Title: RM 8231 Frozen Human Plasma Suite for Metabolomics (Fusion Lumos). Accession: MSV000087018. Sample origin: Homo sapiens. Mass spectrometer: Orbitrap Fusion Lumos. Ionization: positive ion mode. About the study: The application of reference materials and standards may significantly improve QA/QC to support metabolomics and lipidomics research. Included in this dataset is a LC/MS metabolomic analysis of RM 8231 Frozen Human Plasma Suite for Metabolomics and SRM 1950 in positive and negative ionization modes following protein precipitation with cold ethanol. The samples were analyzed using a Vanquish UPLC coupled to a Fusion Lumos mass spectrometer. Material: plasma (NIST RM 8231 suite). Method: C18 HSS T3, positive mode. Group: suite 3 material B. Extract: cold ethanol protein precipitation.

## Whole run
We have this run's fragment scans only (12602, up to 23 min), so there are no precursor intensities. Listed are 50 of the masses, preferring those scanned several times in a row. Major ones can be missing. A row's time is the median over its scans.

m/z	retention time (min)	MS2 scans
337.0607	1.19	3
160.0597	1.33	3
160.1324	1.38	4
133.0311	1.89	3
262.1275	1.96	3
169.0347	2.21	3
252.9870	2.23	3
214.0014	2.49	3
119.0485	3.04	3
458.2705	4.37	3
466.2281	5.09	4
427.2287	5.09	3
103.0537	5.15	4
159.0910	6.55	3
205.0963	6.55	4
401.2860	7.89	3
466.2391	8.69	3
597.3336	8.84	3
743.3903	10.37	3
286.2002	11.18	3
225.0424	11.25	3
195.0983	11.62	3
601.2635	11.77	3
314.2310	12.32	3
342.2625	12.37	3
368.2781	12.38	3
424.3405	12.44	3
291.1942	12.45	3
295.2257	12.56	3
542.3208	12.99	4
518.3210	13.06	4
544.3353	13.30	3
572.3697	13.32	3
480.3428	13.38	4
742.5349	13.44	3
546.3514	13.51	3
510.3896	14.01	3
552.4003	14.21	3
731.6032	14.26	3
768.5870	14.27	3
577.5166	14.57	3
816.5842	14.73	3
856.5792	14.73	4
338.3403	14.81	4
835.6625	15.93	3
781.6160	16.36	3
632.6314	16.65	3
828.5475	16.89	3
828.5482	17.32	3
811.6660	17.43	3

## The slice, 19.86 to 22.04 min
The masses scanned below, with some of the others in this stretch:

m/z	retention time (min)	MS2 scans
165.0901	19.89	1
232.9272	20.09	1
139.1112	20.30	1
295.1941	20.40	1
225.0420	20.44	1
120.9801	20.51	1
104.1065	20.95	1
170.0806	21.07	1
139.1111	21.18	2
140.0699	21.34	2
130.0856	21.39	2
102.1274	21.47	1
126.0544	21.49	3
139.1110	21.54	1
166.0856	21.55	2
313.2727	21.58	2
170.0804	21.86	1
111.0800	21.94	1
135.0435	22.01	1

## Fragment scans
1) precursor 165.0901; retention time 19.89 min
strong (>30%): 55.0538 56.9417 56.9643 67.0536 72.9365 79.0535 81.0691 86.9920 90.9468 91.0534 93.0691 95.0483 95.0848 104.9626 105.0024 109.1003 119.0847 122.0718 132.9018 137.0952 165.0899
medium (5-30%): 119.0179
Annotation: Composition C10H13O2+; not identified further. Estimated probability 0.99.

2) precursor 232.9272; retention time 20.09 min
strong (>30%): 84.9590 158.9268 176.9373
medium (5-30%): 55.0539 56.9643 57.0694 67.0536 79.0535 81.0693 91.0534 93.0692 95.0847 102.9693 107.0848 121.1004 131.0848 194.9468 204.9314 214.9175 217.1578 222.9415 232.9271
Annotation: Likely inorganic or metal-containing ion. This scan alone may not settle the call. Estimated probability 0.78.

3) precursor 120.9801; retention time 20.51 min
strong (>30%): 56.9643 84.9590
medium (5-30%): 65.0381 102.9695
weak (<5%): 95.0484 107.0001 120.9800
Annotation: Reads as calcium adduct ion (CaCH5O4+). Estimated probability 0.56.

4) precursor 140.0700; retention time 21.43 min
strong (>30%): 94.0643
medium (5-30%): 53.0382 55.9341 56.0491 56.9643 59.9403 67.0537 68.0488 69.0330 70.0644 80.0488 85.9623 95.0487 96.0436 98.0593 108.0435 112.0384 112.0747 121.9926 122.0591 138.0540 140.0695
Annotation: Composition C7H10NO2+; not identified further. Estimated probability 1.00.
Ranked candidates:
7% deferiprone, Cc1c(O)c(=O)ccn1C as [M+H]+
6% 5-(hydroxymethyl)-1-methylpyrrole-2-carbaldehyde, Cn1c(C=O)ccc1CO as [M+H]+
3% 1,4-dimethylpyridin-1-ium-2,3-diol, Cc1cc[n+](C)c(O)c1O as [M+H]+
84% something else

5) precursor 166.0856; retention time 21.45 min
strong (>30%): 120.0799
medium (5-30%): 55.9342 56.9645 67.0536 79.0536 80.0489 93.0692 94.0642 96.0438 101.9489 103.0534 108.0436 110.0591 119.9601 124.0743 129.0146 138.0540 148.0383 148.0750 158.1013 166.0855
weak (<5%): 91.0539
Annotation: Composition C9H12NO2+; not identified further. Estimated probability 1.00.
Ranked candidates for C9H11NO2 [M+H]+:
26% Phenylalanine, NC(Cc1ccccc1)C(=O)O
5% 5-hydroxy-4,5,6,7-tetrahydro-1H-indole-2-carbaldehyde, O=Cc1cc2c([nH]1)CCC(O)C2
69% something else

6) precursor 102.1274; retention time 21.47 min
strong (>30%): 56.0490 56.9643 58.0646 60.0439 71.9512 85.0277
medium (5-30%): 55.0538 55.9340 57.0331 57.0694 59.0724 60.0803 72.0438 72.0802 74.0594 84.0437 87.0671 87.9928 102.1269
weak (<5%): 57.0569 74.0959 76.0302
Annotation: Ion formula probably C6H16N+.

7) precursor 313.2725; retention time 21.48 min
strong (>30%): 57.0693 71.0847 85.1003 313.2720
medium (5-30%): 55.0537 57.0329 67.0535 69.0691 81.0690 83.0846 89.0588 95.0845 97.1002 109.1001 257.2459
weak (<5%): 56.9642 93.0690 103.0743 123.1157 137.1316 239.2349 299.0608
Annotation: [M+H-H2O]+ of MG 16:0, C19H38O4. Estimated probability 0.92.

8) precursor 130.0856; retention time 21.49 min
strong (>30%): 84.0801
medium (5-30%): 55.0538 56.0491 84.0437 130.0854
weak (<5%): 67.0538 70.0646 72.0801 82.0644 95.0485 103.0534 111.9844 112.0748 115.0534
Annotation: Composition C6H12NO2+; not identified further. Estimated probability 1.00.

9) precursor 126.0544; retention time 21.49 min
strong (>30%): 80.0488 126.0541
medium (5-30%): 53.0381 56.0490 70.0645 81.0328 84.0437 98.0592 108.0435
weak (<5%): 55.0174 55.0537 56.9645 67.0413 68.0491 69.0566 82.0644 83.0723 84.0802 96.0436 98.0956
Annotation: Composition C6H8NO2+; not identified further. Estimated probability 1.00.

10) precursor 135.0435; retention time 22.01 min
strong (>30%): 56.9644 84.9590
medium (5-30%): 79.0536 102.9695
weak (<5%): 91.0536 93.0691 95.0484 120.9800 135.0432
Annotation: Reads as calcium adduct ion (CaC2H11N2O2+). Estimated probability 0.84.

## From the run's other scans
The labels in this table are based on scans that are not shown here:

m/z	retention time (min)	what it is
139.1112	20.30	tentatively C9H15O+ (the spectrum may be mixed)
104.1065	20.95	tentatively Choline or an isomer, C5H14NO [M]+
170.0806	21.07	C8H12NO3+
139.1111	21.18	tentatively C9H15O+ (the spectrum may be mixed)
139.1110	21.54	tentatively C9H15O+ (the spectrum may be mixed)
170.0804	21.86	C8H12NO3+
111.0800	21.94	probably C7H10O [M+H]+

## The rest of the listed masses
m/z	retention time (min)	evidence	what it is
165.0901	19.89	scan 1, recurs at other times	C10H13O2+ (perhaps background, or a peak's tail)
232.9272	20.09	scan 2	probably an inorganic or metal-containing ion
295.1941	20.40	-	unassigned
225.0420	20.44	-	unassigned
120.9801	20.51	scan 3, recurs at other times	probably a calcium adduct ion (perhaps background, or a peak's tail)
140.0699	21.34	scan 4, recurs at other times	C7H10NO2+ (perhaps background, or a peak's tail)
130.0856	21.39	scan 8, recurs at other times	C6H12NO2+ (perhaps background, or a peak's tail)
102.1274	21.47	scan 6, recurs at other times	tentatively C6H16N+ (perhaps background, or a peak's tail)
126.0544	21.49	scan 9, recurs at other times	C6H8NO2+ (perhaps background, or a peak's tail)
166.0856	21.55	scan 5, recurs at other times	C9H12NO2+ (perhaps background, or a peak's tail)
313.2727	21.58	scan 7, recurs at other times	MG 16:0, C19H38O4 [M+H-H2O]+ (perhaps background, or a peak's tail)
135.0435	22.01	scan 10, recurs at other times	probably a calcium adduct ion (perhaps background, or a peak's tail)